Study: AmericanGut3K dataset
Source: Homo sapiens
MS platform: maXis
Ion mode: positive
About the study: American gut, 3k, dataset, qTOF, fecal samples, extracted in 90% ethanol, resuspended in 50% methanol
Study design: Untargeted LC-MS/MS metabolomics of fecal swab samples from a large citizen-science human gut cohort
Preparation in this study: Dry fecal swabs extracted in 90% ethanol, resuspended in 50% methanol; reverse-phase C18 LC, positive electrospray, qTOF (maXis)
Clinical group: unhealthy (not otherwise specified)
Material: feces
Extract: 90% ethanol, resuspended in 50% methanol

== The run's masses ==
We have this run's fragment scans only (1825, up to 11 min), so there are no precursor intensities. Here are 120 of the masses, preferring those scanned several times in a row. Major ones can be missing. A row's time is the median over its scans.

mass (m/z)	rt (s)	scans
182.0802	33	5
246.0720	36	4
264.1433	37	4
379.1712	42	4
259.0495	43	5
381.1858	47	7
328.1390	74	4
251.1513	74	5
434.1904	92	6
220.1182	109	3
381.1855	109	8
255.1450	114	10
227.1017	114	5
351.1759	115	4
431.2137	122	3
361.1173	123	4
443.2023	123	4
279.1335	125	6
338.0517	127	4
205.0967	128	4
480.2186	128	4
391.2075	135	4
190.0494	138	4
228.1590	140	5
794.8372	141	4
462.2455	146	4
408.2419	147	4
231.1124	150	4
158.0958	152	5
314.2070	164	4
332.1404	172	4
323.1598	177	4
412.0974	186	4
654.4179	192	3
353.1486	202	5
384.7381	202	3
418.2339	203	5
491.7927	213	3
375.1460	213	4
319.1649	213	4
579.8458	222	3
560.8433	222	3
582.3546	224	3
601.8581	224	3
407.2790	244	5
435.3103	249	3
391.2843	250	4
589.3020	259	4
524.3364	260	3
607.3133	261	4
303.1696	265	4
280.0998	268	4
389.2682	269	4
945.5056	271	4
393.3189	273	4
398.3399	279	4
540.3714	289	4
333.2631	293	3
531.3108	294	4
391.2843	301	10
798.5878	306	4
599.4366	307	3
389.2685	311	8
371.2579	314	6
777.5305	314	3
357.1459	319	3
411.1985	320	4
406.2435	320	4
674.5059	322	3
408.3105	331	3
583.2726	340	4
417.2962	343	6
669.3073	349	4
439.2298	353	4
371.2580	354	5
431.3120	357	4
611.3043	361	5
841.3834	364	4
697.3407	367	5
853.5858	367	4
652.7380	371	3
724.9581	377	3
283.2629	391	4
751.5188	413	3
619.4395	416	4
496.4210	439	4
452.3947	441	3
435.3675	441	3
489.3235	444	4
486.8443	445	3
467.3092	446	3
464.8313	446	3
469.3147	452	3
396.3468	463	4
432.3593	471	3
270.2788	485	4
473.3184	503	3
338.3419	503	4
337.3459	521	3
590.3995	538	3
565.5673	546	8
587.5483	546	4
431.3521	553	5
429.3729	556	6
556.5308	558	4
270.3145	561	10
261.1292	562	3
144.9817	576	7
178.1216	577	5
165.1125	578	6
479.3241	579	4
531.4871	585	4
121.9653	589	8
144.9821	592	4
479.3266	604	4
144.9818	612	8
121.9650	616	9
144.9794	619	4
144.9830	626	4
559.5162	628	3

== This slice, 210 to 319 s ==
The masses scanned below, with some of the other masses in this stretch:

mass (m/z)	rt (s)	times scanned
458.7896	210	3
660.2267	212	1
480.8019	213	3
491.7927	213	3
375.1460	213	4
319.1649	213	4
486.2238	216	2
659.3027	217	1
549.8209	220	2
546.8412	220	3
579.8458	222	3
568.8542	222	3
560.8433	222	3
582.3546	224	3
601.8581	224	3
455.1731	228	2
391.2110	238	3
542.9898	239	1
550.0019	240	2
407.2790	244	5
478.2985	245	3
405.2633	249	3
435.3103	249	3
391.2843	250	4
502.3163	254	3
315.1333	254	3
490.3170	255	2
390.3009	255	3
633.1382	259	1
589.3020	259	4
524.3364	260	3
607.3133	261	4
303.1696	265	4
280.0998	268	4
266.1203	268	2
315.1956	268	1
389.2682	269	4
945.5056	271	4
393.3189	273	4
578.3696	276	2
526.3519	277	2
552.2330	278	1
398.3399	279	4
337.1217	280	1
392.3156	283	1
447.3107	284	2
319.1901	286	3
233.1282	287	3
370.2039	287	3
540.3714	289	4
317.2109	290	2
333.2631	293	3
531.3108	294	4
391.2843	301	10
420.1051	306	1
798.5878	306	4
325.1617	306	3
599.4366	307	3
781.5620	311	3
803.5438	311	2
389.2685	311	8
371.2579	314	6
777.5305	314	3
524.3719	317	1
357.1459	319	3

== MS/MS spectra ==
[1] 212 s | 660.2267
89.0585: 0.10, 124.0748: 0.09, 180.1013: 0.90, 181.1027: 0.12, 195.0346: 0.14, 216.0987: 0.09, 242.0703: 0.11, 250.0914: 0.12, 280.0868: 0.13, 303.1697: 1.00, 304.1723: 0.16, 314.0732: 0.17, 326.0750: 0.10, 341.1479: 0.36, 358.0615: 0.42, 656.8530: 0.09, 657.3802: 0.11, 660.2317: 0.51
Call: Small ions: 89.0585 C4H9O2+.

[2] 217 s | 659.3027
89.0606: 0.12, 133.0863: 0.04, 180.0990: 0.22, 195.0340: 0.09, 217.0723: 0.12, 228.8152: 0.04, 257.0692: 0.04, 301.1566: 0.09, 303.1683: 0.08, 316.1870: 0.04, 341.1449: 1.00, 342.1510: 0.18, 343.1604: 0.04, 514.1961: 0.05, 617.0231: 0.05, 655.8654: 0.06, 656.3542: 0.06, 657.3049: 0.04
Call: Likely formula C17H22N2O4 ([2M+Na]+, ion C34H44N4NaO8+). This ion alone may not settle the call.
Fragment ions: 180.0990 C8H15NNaO2+

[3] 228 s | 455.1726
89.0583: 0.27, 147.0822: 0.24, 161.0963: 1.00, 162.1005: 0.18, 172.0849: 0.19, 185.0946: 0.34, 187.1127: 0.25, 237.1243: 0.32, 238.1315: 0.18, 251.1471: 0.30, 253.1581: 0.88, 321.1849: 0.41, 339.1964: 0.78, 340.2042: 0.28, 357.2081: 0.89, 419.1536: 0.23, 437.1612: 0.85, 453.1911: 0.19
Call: Tentative composition C22H31O8S+.
Fragment ions: 89.0583 C4H9O2+ | 161.0963 C11H13O+ | 185.0946 C13H13O+ | 187.1127 C13H15O+ | 253.1581 C18H21O+ | 339.1964 C19H31O3S+ | 419.1536 C22H27O6S+ | 437.1612 C22H29O7S+
Possible structures for C22H30O8S [M+H]+ (probability): 0.07 CC1CC2C(C(O)CC3(C)C2CCC3(O)C(=O)COS(=O)(=O)O)C2(C)C=CC(=O)C=C12 (in silico) | 0.03 CC1CC2C(C(O)CC3(C)C2CCC3(OS(=O)(=O)O)C(=O)CO)C2(C)C=CC(=O)C=C12 (in silico) | 0.90 not listed

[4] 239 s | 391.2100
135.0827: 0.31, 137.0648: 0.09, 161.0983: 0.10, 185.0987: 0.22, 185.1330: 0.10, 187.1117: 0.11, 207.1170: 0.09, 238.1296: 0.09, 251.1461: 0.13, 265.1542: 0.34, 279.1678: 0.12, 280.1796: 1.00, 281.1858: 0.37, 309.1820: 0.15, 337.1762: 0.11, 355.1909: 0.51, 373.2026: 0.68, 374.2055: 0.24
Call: Precursor loses 3 H2O to 337.1762.

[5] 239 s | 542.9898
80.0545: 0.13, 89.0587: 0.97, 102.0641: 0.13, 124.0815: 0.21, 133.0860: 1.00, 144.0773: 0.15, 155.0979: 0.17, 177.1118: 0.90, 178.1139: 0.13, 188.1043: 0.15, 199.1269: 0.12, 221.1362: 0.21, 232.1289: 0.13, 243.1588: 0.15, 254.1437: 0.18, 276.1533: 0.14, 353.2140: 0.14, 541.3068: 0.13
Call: Small ions: 89.0587 C4H9O2+. Possible markers: 89.0587 (polyethylene glycol unit).

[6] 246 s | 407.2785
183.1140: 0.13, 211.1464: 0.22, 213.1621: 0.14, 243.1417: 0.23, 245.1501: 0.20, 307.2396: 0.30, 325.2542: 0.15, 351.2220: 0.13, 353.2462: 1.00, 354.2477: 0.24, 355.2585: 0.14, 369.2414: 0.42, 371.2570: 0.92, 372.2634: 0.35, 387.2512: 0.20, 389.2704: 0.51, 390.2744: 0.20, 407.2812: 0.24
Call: Ion formula C24H39O5+; adduct and structure open. Class: Steroids and steroid derivatives.
Fragment ions: 211.1464 C16H19+ | 213.1621 C16H21+ | 307.2396 C23H31+ | 325.2542 C23H33O+ | 353.2462 C24H33O2+ | 371.2570 C24H35O3+ | 389.2704 C24H37O4+ | 407.2812 precursor

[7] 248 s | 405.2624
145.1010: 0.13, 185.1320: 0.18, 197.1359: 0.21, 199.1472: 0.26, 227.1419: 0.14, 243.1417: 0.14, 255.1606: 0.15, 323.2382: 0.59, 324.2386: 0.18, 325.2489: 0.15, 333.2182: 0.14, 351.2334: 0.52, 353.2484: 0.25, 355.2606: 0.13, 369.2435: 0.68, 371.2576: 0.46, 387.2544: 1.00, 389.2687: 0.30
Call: Ion formula C24H37O5+; adduct and structure open. Class: Steroids and steroid derivatives.
Fragment ions: 145.1010 C11H13+ | 185.1320 C14H17+ | 199.1472 C15H19+ | 227.1419 C16H19O+ | 323.2382 C23H31O+ | 333.2182 C24H29O+ | 351.2334 C24H31O2+ | 369.2435 C24H33O3+ | 387.2544 C24H35O4+

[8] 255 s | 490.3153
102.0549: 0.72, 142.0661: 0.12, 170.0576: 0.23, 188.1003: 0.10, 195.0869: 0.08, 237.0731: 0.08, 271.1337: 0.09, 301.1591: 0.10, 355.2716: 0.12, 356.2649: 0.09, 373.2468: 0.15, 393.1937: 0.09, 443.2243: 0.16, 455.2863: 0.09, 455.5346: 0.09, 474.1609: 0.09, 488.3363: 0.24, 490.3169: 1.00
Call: Small ions: 102.0549 C4H8NO2+.

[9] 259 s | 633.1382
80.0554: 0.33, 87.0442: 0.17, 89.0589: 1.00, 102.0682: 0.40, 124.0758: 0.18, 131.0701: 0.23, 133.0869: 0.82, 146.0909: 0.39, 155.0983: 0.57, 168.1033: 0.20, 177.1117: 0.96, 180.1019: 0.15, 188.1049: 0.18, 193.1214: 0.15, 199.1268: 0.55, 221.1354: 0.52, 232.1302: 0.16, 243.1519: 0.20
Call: Small ions: 146.0909 C5H12N3O2+, 89.0589 C4H9O2+, 87.0442 C4H7O2+. Possible markers: 89.0589 (polyethylene glycol unit).

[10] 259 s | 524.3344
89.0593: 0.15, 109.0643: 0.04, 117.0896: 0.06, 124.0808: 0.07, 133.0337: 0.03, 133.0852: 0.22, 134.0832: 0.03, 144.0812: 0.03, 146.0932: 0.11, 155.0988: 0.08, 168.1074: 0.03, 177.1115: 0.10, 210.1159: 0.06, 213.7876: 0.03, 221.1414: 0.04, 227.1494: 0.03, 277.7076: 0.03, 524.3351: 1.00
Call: Small ions: 144.0812 C10H10N+, 89.0593 C4H9O2+. Possible markers: 89.0593 (polyethylene glycol unit).

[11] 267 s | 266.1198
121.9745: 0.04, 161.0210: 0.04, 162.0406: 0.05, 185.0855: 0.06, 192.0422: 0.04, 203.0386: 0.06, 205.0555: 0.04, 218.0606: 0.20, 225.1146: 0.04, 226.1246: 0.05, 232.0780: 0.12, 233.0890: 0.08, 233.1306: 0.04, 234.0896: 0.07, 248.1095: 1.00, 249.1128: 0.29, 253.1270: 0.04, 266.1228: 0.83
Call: Precursor loses H2O to 248.1095. Formula candidates: C14H20NO2S+, score 0.47.

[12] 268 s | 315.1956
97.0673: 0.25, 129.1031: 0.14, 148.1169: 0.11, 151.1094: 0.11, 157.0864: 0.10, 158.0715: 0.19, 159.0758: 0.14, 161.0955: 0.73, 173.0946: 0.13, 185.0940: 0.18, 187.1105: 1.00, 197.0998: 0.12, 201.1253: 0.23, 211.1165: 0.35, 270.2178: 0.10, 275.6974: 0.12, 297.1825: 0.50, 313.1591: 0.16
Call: Formula candidates: C20H27O3+, score 0.89. Under C20H27O3+: assigned ions: 297.1825 C20H25O2+, 187.1105 C13H15O+, 173.0946 C12H13O+, 161.0955 C11H13O+, 157.0864 C8H13O3+.

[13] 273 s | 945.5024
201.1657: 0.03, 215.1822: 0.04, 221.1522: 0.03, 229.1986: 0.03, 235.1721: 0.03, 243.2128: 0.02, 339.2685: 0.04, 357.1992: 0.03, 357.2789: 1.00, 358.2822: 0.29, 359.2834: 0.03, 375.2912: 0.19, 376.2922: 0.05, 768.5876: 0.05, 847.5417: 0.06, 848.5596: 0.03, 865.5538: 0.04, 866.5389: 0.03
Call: Ion formula C48H81O14S2+; adduct and structure open. Class: Steroids and steroid derivatives.
Fragment ions: 847.5417 C48H79O10S+ | 865.5538 C48H81O11S+
Possible structures for C24H40O7S [2M+H]+ (probability): 0.13 Ursodeoxycholic acid 3-sulfate, CC(CCC(=O)O)C1CCC2C3C(O)CC4CC(OS(=O)(=O)O)CCC4(C)C3CCC12C | 0.12 CC(CCC(=O)O)C1CCC2C3CCC4CC(OS(=O)(=O)O)CCC4(C)C3CC(O)C12C | 0.06 deoxycholic acid 12-sulfate, CC(CCC(=O)O)C1CCC2C3CCC4CC(O)CCC4(C)C3CC(OS(=O)(=O)O)C12C | 0.04 Chenodeoxycholic acid sulfate, CC(CCC(=O)O)C1CCC2C3C(OS(=O)(=O)O)CC4CC(O)CCC4(C)C3CCC12C | 0.65 not listed

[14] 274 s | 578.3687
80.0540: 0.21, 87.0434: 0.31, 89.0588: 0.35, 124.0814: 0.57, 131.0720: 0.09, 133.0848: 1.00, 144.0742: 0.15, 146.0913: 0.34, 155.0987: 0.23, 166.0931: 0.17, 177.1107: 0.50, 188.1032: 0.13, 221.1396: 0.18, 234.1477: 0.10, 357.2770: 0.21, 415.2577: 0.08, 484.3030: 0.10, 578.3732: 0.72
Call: Small ions: 146.0913 C5H12N3O2+, 89.0588 C4H9O2+, 87.0434 C4H7O2+. Possible markers: 89.0588 (polyethylene glycol unit).

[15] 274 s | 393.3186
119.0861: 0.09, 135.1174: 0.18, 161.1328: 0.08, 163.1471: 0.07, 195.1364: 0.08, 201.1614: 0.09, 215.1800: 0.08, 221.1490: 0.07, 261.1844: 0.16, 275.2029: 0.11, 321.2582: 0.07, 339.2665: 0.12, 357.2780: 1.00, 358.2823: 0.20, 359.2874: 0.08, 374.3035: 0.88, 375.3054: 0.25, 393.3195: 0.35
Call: Small ions: 161.1328 C12H17+, 135.1174 C10H15+, 119.0861 C9H11+.

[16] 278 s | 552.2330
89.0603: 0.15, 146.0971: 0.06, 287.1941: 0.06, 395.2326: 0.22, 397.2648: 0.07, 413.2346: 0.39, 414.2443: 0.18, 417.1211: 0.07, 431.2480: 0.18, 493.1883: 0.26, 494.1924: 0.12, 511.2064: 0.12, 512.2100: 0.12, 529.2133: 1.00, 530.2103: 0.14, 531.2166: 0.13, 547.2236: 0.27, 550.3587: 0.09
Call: Small ions: 146.0971 C10H12N+, 89.0603 C4H9O2+.

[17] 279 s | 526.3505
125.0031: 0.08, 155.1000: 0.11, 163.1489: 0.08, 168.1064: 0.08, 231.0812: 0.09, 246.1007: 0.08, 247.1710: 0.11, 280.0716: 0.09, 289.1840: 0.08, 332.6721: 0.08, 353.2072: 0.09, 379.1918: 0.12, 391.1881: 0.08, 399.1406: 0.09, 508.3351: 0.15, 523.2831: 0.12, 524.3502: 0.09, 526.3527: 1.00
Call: Tentative composition C30H49NNaO5+. This ion alone may not settle the call.

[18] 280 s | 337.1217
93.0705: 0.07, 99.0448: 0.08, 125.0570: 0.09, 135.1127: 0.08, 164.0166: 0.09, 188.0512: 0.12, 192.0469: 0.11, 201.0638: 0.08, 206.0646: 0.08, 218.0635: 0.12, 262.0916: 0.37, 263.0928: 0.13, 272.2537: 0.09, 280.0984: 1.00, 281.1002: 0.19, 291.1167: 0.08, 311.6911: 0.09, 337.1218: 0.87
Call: Small ions: 99.0448 C5H7O2+, 93.0705 C7H9+.

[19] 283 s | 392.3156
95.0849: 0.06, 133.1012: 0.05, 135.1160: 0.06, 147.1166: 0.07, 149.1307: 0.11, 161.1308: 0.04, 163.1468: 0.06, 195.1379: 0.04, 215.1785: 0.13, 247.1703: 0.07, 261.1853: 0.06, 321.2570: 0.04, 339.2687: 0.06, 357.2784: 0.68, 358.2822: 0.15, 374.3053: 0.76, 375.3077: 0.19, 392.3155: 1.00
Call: Ion formula C24H42NO3+; adduct and structure open. Class: Steroids and steroid derivatives.
Fragment ions: 95.0849 C7H11+ | 133.1012 C10H13+ | 135.1160 C10H15+ | 147.1166 C11H15+ | 163.1468 C12H19+ | 195.1379 C12H19O2+ | 215.1785 C16H23+ | 247.1703 C16H23O2+ | 261.1853 C17H25O2+ | 321.2570 C24H33+ | 339.2687 C24H35O+ | 357.2784 C24H37O2+ | 374.3053 C24H40NO2+ | 392.3155 precursor

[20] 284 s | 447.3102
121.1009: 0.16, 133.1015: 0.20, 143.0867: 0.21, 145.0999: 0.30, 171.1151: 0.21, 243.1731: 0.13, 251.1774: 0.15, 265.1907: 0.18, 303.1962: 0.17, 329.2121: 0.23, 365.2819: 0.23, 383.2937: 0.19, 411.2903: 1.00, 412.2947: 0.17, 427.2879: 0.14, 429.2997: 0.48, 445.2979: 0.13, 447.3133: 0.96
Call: Ion formula C27H43O5+; adduct and structure open.
Fragment ions: 121.1009 C9H13+ | 133.1015 C10H13+ | 145.0999 C11H13+ | 243.1731 C17H23O+ | 303.1962 C19H27O3+ | 329.2121 C21H29O3+ | 365.2819 C26H37O+ | 383.2937 C26H39O2+ | 411.2903 C27H39O3+ | 429.2997 C27H41O4+ | 447.3133 precursor

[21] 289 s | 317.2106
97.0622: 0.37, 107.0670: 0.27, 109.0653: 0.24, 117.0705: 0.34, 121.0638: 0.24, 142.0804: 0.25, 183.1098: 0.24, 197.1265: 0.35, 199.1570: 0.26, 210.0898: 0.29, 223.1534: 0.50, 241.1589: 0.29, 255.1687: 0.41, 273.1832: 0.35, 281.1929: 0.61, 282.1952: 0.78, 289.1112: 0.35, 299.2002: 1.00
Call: Precursor loses H2O to 299.2002. Small ions: 117.0705 C9H9+, 109.0653 C7H9O+.

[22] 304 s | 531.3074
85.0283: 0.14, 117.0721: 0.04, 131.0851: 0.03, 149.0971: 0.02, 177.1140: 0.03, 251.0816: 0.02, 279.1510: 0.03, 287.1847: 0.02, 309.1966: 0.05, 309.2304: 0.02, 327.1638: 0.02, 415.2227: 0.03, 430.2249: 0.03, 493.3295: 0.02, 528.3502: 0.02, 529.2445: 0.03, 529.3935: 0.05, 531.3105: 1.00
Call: Small ions: 131.0851 C10H11+, 85.0283 C4H5O2+.

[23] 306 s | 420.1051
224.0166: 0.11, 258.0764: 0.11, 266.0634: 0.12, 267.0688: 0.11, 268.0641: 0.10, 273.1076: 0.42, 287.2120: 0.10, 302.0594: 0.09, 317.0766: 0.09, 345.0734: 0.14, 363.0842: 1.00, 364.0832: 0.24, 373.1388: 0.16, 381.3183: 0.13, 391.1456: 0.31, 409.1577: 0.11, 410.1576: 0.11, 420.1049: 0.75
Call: Precursor loses C2H5NO2 to 345.0734.

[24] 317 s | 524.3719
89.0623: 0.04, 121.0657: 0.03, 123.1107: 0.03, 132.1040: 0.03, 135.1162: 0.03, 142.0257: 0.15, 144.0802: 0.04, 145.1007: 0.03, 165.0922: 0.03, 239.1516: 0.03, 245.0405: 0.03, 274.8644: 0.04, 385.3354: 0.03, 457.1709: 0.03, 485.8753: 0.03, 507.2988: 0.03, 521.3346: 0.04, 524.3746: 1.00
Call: Small ions: 145.1007 C11H13+, 144.0802 C10H10N+, 135.1162 C10H15+, 121.0657 C8H9O+.

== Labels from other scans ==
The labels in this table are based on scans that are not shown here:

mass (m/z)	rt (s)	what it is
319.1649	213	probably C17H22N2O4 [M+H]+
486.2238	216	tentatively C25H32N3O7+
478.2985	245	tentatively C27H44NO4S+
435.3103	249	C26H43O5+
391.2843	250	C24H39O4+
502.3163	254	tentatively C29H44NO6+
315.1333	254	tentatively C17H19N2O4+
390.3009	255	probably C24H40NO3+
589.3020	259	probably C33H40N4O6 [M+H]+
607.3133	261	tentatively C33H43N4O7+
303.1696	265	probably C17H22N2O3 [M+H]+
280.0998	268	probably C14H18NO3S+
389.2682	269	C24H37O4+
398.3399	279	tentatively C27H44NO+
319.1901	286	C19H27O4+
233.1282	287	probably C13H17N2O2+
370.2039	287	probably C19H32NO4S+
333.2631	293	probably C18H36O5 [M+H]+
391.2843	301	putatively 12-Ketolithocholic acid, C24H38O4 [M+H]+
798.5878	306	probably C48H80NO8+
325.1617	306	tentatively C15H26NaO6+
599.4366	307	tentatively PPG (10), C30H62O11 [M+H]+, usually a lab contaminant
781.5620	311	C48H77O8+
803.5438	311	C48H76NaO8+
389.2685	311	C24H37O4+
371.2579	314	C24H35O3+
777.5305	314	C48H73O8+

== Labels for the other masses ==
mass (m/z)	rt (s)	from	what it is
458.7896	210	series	likely a PEG-type polymer or detergent, one of a series with steps of C2H4O
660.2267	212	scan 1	no label
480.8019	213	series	likely a PEG-type polymer or detergent, one of a series with steps of C2H4O
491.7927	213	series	likely a PEG-type polymer or detergent, one of a series with steps of C2H4O
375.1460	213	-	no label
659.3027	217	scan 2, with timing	probably [2M+Na]+ of the molecule that gives 319.1649 (C17H22N2O4)
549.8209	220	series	likely a PEG-type polymer or detergent, one of a series with steps of C2H4O
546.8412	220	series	likely a PEG-type polymer or detergent, one of a series with steps of C2H4O
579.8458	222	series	likely a PEG-type polymer or detergent, one of a series with steps of C2H4O
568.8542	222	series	likely a PEG-type polymer or detergent, one of a series with steps of C2H4O
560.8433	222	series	likely a PEG-type polymer or detergent, one of a series with steps of C2H4O
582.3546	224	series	likely a PEG-type polymer or detergent, one of a series with steps of C2H4O
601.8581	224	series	likely a PEG-type polymer or detergent, one of a series with steps of C2H4O
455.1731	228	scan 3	tentatively C22H31O8S+
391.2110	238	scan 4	no label
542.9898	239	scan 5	no label
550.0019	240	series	likely a PEG-type polymer or detergent, one of a series with steps of C2H4O
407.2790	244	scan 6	C24H39O5+
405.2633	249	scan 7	C24H37O5+
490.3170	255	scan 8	no label
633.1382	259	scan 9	no label
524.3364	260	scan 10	no label
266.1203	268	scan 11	no label
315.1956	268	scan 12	no label
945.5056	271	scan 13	C48H81O14S2+
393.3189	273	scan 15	no label
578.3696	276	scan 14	no label
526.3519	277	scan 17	tentatively C30H49NNaO5+
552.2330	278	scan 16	no label
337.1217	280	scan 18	no label
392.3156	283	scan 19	C24H42NO3+
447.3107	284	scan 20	C27H43O5+
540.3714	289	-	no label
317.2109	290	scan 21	no label
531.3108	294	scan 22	no label
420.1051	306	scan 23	no label
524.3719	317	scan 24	no label
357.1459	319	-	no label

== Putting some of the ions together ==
- At 213 s, 2 masses probably come from one molecule, C17H22N2O4: 319.1649 [M+H]+ and 659.3027 [2M+Na]+.